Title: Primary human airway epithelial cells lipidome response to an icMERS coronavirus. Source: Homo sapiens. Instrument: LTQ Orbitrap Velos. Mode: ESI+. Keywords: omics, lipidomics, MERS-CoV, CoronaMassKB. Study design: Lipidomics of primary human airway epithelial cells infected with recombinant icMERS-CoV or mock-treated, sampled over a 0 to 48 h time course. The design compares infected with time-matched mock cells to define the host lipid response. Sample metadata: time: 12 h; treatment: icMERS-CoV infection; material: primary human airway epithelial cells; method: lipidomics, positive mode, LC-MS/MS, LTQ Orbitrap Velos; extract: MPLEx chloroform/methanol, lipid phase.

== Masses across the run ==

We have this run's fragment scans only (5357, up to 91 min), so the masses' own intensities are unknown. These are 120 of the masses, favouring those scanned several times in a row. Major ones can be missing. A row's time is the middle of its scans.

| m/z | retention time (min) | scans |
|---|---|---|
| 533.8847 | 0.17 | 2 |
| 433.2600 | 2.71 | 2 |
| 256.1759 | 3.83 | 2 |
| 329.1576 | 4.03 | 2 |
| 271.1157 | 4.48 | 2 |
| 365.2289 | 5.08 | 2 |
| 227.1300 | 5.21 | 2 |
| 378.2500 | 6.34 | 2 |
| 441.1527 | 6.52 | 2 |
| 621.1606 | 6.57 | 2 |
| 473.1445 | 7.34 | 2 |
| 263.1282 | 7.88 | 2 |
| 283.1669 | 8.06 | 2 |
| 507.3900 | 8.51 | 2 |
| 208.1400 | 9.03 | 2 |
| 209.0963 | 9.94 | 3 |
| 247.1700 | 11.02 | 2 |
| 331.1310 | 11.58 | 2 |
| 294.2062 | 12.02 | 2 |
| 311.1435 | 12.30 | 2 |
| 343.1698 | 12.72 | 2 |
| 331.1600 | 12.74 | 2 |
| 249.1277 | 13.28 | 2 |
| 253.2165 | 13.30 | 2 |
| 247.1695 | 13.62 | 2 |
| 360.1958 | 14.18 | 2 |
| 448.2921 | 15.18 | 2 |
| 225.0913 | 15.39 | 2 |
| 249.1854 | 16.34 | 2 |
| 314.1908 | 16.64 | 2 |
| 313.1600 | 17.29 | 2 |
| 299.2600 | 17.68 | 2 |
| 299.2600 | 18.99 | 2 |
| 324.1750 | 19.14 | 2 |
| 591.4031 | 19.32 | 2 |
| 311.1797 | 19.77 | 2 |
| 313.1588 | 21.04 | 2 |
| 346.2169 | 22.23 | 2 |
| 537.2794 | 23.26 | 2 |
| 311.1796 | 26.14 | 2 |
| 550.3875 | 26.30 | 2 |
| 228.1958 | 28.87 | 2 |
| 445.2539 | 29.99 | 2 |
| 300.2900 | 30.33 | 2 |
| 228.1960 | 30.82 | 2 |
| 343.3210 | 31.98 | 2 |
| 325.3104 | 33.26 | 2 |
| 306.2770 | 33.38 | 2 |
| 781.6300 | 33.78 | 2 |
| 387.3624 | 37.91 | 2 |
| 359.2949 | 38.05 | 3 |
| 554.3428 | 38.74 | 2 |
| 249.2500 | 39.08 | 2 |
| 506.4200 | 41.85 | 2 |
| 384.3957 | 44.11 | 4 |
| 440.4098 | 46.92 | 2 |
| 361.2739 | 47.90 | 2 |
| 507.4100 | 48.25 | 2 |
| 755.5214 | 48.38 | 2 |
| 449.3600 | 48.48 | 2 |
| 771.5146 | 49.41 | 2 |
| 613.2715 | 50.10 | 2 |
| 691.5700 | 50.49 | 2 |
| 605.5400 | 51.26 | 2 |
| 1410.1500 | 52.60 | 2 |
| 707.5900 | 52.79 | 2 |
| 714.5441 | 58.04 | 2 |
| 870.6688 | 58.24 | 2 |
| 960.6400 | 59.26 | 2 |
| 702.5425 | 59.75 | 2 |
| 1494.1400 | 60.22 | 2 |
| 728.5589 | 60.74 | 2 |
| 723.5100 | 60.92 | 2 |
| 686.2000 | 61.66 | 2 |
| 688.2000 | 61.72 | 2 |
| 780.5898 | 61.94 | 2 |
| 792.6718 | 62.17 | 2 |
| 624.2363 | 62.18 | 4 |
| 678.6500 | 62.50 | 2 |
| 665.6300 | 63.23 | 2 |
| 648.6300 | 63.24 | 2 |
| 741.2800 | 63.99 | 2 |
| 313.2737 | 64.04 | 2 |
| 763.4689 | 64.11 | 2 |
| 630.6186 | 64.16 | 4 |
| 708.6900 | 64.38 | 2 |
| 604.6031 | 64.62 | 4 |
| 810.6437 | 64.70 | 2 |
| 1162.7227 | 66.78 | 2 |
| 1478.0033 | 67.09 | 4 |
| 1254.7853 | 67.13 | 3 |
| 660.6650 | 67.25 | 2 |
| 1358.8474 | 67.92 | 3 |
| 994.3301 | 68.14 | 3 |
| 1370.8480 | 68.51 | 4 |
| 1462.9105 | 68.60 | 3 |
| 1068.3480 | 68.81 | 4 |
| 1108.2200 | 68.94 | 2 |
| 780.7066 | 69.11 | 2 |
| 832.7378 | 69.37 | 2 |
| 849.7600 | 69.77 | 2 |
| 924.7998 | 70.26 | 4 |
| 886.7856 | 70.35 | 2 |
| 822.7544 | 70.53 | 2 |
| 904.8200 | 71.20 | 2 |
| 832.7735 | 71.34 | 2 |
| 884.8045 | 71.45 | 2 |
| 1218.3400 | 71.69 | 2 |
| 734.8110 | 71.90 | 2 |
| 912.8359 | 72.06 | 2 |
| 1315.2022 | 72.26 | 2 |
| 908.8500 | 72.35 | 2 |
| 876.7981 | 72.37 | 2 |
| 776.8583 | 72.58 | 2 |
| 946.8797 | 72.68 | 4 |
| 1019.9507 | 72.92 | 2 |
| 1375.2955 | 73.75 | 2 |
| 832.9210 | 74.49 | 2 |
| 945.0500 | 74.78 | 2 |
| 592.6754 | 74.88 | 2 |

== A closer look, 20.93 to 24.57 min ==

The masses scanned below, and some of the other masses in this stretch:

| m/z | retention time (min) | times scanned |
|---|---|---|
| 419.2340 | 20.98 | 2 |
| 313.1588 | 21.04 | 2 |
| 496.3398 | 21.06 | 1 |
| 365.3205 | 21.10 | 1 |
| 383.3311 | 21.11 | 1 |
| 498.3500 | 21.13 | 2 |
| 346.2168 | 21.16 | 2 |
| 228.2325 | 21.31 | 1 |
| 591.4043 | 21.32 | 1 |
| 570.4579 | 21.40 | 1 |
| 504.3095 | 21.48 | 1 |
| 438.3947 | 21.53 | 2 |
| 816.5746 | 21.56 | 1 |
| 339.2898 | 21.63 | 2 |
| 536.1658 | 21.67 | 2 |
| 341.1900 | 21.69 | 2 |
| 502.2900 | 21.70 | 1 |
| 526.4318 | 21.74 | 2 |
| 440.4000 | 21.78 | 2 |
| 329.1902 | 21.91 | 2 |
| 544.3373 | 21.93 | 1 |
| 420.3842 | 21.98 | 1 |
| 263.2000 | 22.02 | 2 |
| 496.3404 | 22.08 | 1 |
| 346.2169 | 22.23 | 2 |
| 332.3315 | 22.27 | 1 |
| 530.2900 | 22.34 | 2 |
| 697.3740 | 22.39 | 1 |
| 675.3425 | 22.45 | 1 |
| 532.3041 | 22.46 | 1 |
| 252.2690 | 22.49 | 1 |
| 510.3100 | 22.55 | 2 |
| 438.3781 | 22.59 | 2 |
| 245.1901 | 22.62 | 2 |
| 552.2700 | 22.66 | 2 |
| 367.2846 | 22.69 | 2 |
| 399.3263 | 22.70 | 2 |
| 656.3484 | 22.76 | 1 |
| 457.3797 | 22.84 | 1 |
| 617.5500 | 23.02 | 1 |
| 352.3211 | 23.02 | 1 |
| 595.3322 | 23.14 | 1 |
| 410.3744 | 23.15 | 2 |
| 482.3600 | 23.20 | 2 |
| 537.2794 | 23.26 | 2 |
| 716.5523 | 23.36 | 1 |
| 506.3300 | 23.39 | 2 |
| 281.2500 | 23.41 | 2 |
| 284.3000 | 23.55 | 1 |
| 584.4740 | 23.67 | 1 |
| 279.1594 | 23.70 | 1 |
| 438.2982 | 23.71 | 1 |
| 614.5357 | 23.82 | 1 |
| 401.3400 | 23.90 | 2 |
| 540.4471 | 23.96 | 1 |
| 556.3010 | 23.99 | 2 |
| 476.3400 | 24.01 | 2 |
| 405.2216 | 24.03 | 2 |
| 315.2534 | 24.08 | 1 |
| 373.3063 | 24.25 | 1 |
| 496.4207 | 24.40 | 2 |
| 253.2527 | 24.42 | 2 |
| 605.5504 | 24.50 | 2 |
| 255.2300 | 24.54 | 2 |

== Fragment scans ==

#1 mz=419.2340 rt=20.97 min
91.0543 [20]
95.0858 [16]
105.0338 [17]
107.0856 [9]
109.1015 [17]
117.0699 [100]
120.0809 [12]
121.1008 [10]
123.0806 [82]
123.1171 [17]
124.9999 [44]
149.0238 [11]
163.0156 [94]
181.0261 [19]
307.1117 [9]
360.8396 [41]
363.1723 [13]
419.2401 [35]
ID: Precursor loses C4H8 to 363.1723. Small ions: 123.1171 C9H15+, 121.1008 C9H13+, 120.0809 C8H10N+, 117.0699 C9H9+, 109.1015 C8H13+, 107.0856 C8H11+, 95.0858 C7H11+, 91.0543 C7H7+.

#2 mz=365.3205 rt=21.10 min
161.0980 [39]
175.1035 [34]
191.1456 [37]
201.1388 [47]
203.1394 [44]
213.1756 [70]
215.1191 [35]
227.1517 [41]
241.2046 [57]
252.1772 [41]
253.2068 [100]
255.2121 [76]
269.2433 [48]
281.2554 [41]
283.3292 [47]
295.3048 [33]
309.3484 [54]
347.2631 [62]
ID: Ion formula C27H41+; adduct and structure open. This ion alone may not settle the call. Some main peaks are unassigned, so the spectrum may be mixed.

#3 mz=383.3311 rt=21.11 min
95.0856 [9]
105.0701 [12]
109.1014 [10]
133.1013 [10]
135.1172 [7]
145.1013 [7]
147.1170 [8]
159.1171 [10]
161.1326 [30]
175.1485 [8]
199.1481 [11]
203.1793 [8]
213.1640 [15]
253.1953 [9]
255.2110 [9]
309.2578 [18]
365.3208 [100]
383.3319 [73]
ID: Ion formula C27H43O+; adduct and structure open. Class: Steroids and steroid derivatives.
Assigned peaks:
- m/z 95.0856 C7H11+
- m/z 105.0701 C8H9+
- m/z 109.1014 C8H13+
- m/z 133.1013 C10H13+
- m/z 135.1172 C10H15+
- m/z 145.1013 C11H13+
- m/z 147.1170 C11H15+
- m/z 159.1171 C12H15+
- m/z 161.1326 C12H17+
- m/z 175.1485 C13H19+
- m/z 199.1481 C15H19+
- m/z 203.1793 C15H23+
- m/z 213.1640 C16H21+
- m/z 253.1953 C19H25+
- m/z 255.2110 C19H27+
- m/z 309.2578 C23H33+
- m/z 365.3208 C27H41+
- m/z 383.3319 precursor

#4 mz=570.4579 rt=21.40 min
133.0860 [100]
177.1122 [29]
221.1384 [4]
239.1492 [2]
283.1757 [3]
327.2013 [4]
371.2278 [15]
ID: Ion C29H64NO9+, likely [M+NH4]+ of C29H60O9; structure open. Class: Organooxygen compounds.
Assigned peaks:
- m/z 133.0860 C6H13O3+
- m/z 177.1122 C8H17O4+
- m/z 327.2013 C14H31O8+
- m/z 371.2278 C16H35O9+
Structure candidates for C29H60O9 [M+NH4]+, most likely first:
- 27% CCCCCCCCCCCC(C)OCCOCCOCCOCCOCCOCCOCCOCCO
- 18% CCCCCCCCCCCCCOCCOCCOCCOCCOCCOCCOCCOCCO
- 55% none of these

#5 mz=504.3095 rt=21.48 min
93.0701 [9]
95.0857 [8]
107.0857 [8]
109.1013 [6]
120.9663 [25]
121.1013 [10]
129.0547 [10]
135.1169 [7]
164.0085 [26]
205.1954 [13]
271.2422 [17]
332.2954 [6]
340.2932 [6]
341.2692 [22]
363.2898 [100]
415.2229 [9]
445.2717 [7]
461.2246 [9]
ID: Lipid: LPE 20:3 (C25H46NO7P, [M+H]+).
Assigned peaks:
- m/z 93.0701 C7H9+
- m/z 95.0857 C7H11+
- m/z 107.0857 C8H11+
- m/z 109.1013 C8H13+
- m/z 121.1013 C9H13+
- m/z 129.0547 C6H9O3+
- m/z 135.1169 C10H15+
- m/z 205.1954 C15H25+
- m/z 271.2422 C20H31+
- m/z 332.2954 C22H38NO+
- m/z 341.2692 C20H37O4+
- m/z 363.2898 C23H39O3+
- m/z 415.2229 C21H36O6P+
- m/z 445.2717 C23H42O6P+

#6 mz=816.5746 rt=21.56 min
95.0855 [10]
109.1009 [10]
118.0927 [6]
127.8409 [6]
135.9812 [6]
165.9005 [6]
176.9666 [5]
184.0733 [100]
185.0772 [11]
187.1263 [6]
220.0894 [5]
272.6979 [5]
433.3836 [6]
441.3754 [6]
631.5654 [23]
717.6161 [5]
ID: Ion C44H83NO10P+, likely [M+H]+ of C44H82NO10P; structure open. Class: Glycerophospholipids.
Assigned peaks:
- m/z 95.0855 C7H11+
- m/z 109.1009 C8H13+
- m/z 184.0733 C5H15NO4P+
- m/z 433.3836 C32H49+
- m/z 441.3754 C30H49O2+
- m/z 631.5654 C41H75O4+

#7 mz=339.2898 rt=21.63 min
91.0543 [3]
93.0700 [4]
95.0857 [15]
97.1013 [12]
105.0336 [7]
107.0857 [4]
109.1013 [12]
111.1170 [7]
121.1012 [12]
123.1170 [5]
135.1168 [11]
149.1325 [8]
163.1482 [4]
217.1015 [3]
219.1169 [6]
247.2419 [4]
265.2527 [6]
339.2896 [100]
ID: Ion formula C21H39O3+; adduct and structure open.
Assigned peaks:
- m/z 91.0543 C7H7+
- m/z 93.0700 C7H9+
- m/z 95.0857 C7H11+
- m/z 97.1013 C7H13+
- m/z 105.0336 C7H5O+
- m/z 107.0857 C8H11+
- m/z 109.1013 C8H13+
- m/z 111.1170 C8H15+
- m/z 121.1012 C9H13+
- m/z 123.1170 C9H15+
- m/z 135.1168 C10H15+
- m/z 149.1325 C11H17+
- m/z 163.1482 C12H19+
- m/z 247.2419 C18H31+
- m/z 265.2527 C18H33O+
- m/z 339.2896 precursor

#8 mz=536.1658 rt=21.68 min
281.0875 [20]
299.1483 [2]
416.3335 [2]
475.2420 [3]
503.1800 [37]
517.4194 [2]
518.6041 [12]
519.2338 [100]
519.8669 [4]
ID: Reads as siloxane background ion. A better scan would help confirm this.

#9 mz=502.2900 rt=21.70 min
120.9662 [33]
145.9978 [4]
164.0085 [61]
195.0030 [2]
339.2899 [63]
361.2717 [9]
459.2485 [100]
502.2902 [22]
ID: Level 3: C23H46NO7P | [M+Na]+ | LPE 18:1 or isomer. Compound class: lysophosphatidylethanolamine.
Assigned peaks:
- m/z 145.9978 C2H6NNaO3P+
- m/z 164.0085 C2H8NNaO4P+
- m/z 195.0030 C3H9NaO6P+
- m/z 339.2899 C21H39O3+
- m/z 361.2717 C21H38NaO3+
- m/z 459.2485 C21H41NaO7P+
- m/z 502.2902 precursor

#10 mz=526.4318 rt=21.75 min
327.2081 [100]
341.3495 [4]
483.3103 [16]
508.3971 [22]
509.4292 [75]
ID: Ion formula C27H60NO8+; adduct and structure open. A better scan would help confirm this. Some main peaks are unassigned, so the spectrum may be mixed.

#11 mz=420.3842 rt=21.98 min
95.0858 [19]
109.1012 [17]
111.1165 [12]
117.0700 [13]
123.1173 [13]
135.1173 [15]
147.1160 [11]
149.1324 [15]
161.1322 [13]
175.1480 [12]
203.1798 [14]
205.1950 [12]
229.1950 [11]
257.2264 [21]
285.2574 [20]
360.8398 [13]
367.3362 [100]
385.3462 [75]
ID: Ion C27H50NO2+, likely [M+NH4]+ of C27H46O2; structure open.
Assigned peaks:
- m/z 95.0858 C7H11+
- m/z 109.1012 C8H13+
- m/z 111.1165 C8H15+
- m/z 117.0700 C9H9+
- m/z 123.1173 C9H15+
- m/z 135.1173 C10H15+
- m/z 147.1160 C11H15+
- m/z 149.1324 C11H17+
- m/z 161.1322 C12H17+
- m/z 175.1480 C13H19+
- m/z 203.1798 C15H23+
- m/z 205.1950 C15H25+
- m/z 229.1950 C17H25+
- m/z 367.3362 C27H43+
- m/z 385.3462 C27H45O+
Structure candidates for C27H46O2 [M+NH4]+, most likely first:
- 28% 25-Hydroxycholesterol, CC(CCCC(C)(C)O)C1CCC2C3CC=C4CC(O)CCC4(C)C3CCC12C
- 15% cholest-5-ene-3beta,24-diol, CC(C)C(O)CCC(C)C1CCC2C3CC=C4CC(O)CCC4(C)C3CCC12C
- 3% 20S-Hydroxycholesterol, CC(C)CCCC(C)(O)C1CCC2C3CC=C4CC(O)CCC4(C)C3CCC21C
- 54% none of these

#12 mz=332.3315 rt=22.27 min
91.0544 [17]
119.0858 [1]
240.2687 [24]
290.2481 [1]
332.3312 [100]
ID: Benzyl-dimethyl-tetradecylammonium, CCCCCCCCCCCCCC[N+](C)(C)Cc1ccccc1 or a close isomer (C23H42N, [M]+). Class: Benzene and substituted derivatives.
Assigned peaks:
- m/z 91.0544 C7H7+
- m/z 240.2687 C16H34N+
- m/z 332.3312 precursor

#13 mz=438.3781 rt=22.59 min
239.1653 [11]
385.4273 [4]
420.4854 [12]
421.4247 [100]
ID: Ion formula C23H52NO6+; adduct and structure open. A better scan would help confirm this. Some main peaks are unassigned, so the spectrum may be mixed.

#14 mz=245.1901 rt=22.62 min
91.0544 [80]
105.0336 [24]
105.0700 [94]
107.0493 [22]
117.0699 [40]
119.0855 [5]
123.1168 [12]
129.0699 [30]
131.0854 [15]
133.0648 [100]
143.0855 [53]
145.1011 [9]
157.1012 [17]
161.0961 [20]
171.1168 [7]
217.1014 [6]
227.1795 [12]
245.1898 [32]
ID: Ion formula C17H25O+; adduct and structure open.
Assigned peaks:
- m/z 91.0544 C7H7+
- m/z 105.0336 C7H5O+
- m/z 105.0700 C8H9+
- m/z 107.0493 C7H7O+
- m/z 117.0699 C9H9+
- m/z 119.0855 C9H11+
- m/z 123.1168 C9H15+
- m/z 129.0699 C10H9+
- m/z 131.0854 C10H11+
- m/z 133.0648 C9H9O+
- m/z 143.0855 C11H11+
- m/z 145.1011 C11H13+
- m/z 157.1012 C12H13+
- m/z 161.0961 C11H13O+
- m/z 171.1168 C13H15+
- m/z 227.1795 C17H23+
- m/z 245.1898 precursor

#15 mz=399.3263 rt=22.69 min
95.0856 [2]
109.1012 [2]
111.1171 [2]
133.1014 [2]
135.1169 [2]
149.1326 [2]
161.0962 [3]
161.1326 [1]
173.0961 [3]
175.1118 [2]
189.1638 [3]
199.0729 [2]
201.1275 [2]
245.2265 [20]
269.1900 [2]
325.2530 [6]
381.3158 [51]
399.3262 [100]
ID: Ion formula C27H43O2+; adduct and structure open. Class: Steroids and steroid derivatives.
Assigned peaks:
- m/z 149.1326 C11H17+
- m/z 161.0962 C11H13O+
- m/z 173.0961 C12H13O+
- m/z 189.1638 C14H21+
- m/z 245.2265 C18H29+
- m/z 325.2530 C23H33O+
- m/z 381.3158 C27H41O+
- m/z 399.3262 precursor
Structure candidates, most likely first:
- 29% CC(CCCC(C)(C)O)C1CCC2C3CC=C4CC(=O)C=CC4(C)C3CCC12C as [M+H]+
- 11% CC(C)C(O)CCC(C)C1CCC2C3C=CC4=CC(=O)CCC4(C)C3CCC12C as [M+H]+
- 6% 9,10-seco-5,7,10(19),22-cholestatetraene-1,3-diol, C=C1C(=CC=C2CCCC3(C)C2CCC3C(C)C=CCC(C)C)CC(O)CC1O as [M+H]+
- 3% C=C(C)CCCC(C)C1CCC2C3C(O)CC4=CC(=O)CCC4(C)C3CCC12C as [M+H]+
- 3% 7alpha,24-dihydroxycholest-4-en-3-one, CC(C)C(O)CCC(C)C1CCC2C3C(O)CC4=CC(=O)CCC4(C)C3CCC12C as [M+H-H2O]+
- 48% none of these

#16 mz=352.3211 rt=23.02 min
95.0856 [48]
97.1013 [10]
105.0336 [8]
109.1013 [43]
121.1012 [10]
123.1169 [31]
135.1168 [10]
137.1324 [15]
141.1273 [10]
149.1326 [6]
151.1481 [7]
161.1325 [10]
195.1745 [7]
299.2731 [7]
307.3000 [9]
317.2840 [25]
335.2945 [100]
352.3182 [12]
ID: Ion formula C22H42NO2+; adduct and structure open.
Assigned peaks:
- m/z 95.0856 C7H11+
- m/z 97.1013 C7H13+
- m/z 105.0336 C7H5O+
- m/z 109.1013 C8H13+
- m/z 121.1012 C9H13+
- m/z 123.1169 C9H15+
- m/z 135.1168 C10H15+
- m/z 137.1324 C10H17+
- m/z 141.1273 C9H17O+
- m/z 149.1326 C11H17+
- m/z 151.1481 C11H19+
- m/z 161.1325 C12H17+
- m/z 195.1745 C13H23O+
- m/z 299.2731 C22H35+
- m/z 307.3000 C21H39O+
- m/z 317.2840 C22H37O+
- m/z 335.2945 C22H39O2+
- m/z 352.3182 precursor

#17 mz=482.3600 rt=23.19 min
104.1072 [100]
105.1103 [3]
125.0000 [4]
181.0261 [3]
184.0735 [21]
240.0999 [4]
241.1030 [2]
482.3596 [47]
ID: [M+H]+ of LPC O-16:0, C24H52NO6P; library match, given at the level the spectrum supports. Alternative with the same formula: PC O-16:0. Class: ether lysophosphatidylcholine.
Assigned peaks:
- m/z 104.1072 C5H14NO+
- m/z 125.0000 C2H6O4P+
- m/z 181.0261 C5H10O5P+
- m/z 184.0735 C5H15NO4P+
- m/z 240.0999 C8H19NO5P+
- m/z 482.3596 precursor

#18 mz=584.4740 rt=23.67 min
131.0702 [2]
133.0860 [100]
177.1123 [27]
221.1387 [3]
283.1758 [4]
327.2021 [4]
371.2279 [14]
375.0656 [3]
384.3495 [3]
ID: Best ion formula, uncertain: C30H66NO9+. Class: Organooxygen compounds.
Assigned peaks:
- m/z 133.0860 C6H13O3+
- m/z 177.1123 C8H17O4+
- m/z 371.2279 C16H35O9+
Structure candidates for C30H62O9 [M+NH4]+, most likely first:
- 47% CCCCCCCCCCCCCCOCCOCCOCCOCCOCCOCCOCCOCCO
- 53% none of these

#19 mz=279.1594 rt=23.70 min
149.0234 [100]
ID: Ion C16H23O4+, likely [M+H]+ of C16H22O4; structure open. Class: Benzene and substituted derivatives.
Assigned peaks:
- m/z 149.0234 C8H5O3+

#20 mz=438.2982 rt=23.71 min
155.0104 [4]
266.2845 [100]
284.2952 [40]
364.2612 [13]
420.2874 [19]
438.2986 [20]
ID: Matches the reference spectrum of LPE O-16:1: C21H44NO6P, ion [M+H]+. Belongs to ether lysophosphatidylethanolamine.
Assigned peaks:
- m/z 155.0104 C3H8O5P+
- m/z 266.2845 C18H36N+
- m/z 284.2952 C18H38NO+
- m/z 364.2612 C18H39NO4P+
- m/z 420.2874 C21H43NO5P+
- m/z 438.2986 precursor

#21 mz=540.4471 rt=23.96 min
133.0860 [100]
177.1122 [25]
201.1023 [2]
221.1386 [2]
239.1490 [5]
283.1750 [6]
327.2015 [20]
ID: Tentatively CCCCCCCCCCCCCCOCCOCCOCCOCCOCCOCCOCCO or a related isomer (C28H58O8, [M+NH4]+). Class: Organooxygen compounds.
Assigned peaks:
- m/z 239.1490 C10H23O6+
- m/z 283.1750 C12H27O7+
- m/z 327.2015 C14H31O8+

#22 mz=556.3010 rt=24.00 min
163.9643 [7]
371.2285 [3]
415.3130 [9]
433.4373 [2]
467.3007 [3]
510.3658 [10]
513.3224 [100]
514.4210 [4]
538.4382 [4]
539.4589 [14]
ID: Ion formula C26H48NNaO8P+; adduct and structure open. A better scan would help confirm this.

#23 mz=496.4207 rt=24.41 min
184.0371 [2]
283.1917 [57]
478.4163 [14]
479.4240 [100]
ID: Ion formula C26H58NO7+; adduct and structure open. A better scan would help confirm this. Some main peaks are unassigned, so the spectrum may be mixed.

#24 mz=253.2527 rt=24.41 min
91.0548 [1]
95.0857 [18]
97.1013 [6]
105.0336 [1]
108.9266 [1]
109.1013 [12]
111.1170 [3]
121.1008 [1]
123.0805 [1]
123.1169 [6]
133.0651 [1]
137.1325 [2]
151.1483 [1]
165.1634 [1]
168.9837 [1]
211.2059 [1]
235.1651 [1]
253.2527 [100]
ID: Ion formula C17H33O+; adduct and structure open.
Assigned peaks:
- m/z 95.0857 C7H11+
- m/z 97.1013 C7H13+
- m/z 109.1013 C8H13+
- m/z 111.1170 C8H15+
- m/z 123.1169 C9H15+
- m/z 137.1325 C10H17+
- m/z 151.1483 C11H19+
- m/z 211.2059 C14H27O+
- m/z 253.2527 precursor
Structure candidates for C17H34O2 [M+H-H2O]+, most likely first:
- 11% 1-hydroxyheptadecan-4-one, CCCCCCCCCCCCCC(=O)CCCO
- 9% 2-hydroxyheptadecan-4-one, CCCCCCCCCCCCCC(=O)CC(C)O
- 9% 4-hydroxyheptadecan-6-one, CCCCCCCCCCCC(=O)CC(O)CCC
- 5% FA 17:0, CCCCCCCCCCCCCCCCC(=O)O
- 66% none of these

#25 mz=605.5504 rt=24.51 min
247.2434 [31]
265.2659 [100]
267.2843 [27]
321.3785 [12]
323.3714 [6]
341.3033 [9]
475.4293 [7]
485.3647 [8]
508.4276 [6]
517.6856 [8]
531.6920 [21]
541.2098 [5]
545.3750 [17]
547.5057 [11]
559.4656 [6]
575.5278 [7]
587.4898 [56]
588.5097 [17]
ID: Ion formula C39H73O4+; adduct and structure open. A better scan would help confirm this.

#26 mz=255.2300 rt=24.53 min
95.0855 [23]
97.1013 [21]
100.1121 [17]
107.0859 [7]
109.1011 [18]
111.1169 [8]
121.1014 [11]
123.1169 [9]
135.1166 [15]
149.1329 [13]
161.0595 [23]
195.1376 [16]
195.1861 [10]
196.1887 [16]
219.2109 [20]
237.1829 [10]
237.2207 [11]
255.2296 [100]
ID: Precursor loses H2O to 237.2207. Small ions: 123.1169 C9H15+, 111.1169 C8H15+, 109.1011 C8H13+, 95.0855 C7H11+.

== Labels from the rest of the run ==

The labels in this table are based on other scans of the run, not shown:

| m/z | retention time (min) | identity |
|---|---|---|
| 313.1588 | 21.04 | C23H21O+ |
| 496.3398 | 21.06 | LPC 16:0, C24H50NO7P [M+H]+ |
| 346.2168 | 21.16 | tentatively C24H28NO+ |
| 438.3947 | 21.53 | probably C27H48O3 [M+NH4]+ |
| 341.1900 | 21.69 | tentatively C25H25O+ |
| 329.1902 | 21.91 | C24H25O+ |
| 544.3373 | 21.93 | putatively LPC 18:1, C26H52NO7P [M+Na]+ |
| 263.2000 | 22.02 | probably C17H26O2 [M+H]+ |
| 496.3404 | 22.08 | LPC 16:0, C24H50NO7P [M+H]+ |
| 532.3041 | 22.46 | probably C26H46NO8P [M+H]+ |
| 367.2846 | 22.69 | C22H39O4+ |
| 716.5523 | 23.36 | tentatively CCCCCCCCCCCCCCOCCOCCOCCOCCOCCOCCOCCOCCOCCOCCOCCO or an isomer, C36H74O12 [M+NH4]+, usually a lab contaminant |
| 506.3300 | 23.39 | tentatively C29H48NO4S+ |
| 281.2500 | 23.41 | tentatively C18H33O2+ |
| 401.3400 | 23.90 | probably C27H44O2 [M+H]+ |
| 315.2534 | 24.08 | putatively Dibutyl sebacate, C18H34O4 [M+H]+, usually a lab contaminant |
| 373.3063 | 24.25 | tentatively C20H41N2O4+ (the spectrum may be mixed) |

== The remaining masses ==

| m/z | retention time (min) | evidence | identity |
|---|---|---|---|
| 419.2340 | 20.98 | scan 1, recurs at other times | not assigned (perhaps background, or a peak's tail) |
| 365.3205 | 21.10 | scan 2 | probably C27H41+ (the spectrum may be mixed) |
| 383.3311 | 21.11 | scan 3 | C27H43O+ |
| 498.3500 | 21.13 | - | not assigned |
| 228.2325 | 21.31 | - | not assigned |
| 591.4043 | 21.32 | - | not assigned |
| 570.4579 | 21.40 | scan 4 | probably C29H60O9 [M+NH4]+ |
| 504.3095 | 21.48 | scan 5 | LPE 20:3, C25H46NO7P [M+H]+ |
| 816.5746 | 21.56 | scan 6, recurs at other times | probably C44H82NO10P [M+H]+ (perhaps background, or a peak's tail) |
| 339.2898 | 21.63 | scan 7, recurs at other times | C21H39O3+ (perhaps background, or a peak's tail) |
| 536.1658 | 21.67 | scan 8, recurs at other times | probably a siloxane background ion (perhaps background, or a peak's tail) |
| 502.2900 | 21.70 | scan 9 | tentatively LPE 18:1 or an isomer, C23H46NO7P [M+Na]+ |
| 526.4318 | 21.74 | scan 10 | probably C27H60NO8+ (the spectrum may be mixed) |
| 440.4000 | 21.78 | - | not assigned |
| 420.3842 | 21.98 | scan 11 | probably C27H46O2 [M+NH4]+ |
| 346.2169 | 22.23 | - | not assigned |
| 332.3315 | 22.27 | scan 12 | Benzyl-dimethyl-tetradecylammonium or an isomer, C23H42N [M]+, usually a lab contaminant |
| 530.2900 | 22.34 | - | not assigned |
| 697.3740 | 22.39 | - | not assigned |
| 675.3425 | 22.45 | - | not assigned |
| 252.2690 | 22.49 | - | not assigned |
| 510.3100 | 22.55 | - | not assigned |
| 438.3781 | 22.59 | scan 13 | probably C23H52NO6+ (the spectrum may be mixed) |
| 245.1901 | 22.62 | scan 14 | C17H25O+ |
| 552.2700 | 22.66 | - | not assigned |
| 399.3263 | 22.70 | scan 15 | C27H43O2+ |
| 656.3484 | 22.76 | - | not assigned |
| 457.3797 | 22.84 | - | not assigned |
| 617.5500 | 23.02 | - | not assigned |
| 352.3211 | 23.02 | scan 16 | C22H42NO2+ |
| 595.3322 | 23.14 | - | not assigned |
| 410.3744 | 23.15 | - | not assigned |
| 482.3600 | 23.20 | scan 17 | putatively LPC O-16:0 or an isomer, C24H52NO6P [M+H]+ |
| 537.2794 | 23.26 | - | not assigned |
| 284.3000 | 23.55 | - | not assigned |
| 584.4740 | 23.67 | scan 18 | tentatively C30H66NO9+ |
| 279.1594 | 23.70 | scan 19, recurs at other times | probably C16H22O4 [M+H]+ (perhaps background, or a peak's tail) |
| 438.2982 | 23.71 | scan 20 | putatively LPE O-16:1, C21H44NO6P [M+H]+ |
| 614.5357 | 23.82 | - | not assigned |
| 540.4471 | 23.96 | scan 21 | tentatively CCCCCCCCCCCCCCOCCOCCOCCOCCOCCOCCOCCO or an isomer, C28H58O8 [M+NH4]+, usually a lab contaminant |
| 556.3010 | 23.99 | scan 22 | probably C26H48NNaO8P+ |
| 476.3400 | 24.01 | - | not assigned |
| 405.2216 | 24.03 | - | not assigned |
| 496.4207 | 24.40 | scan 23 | probably C26H58NO7+ (the spectrum may be mixed) |
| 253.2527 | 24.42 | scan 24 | C17H33O+ |
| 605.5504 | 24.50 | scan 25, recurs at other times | probably C39H73O4+ (perhaps background, or a peak's tail) |
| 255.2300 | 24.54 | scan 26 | not assigned |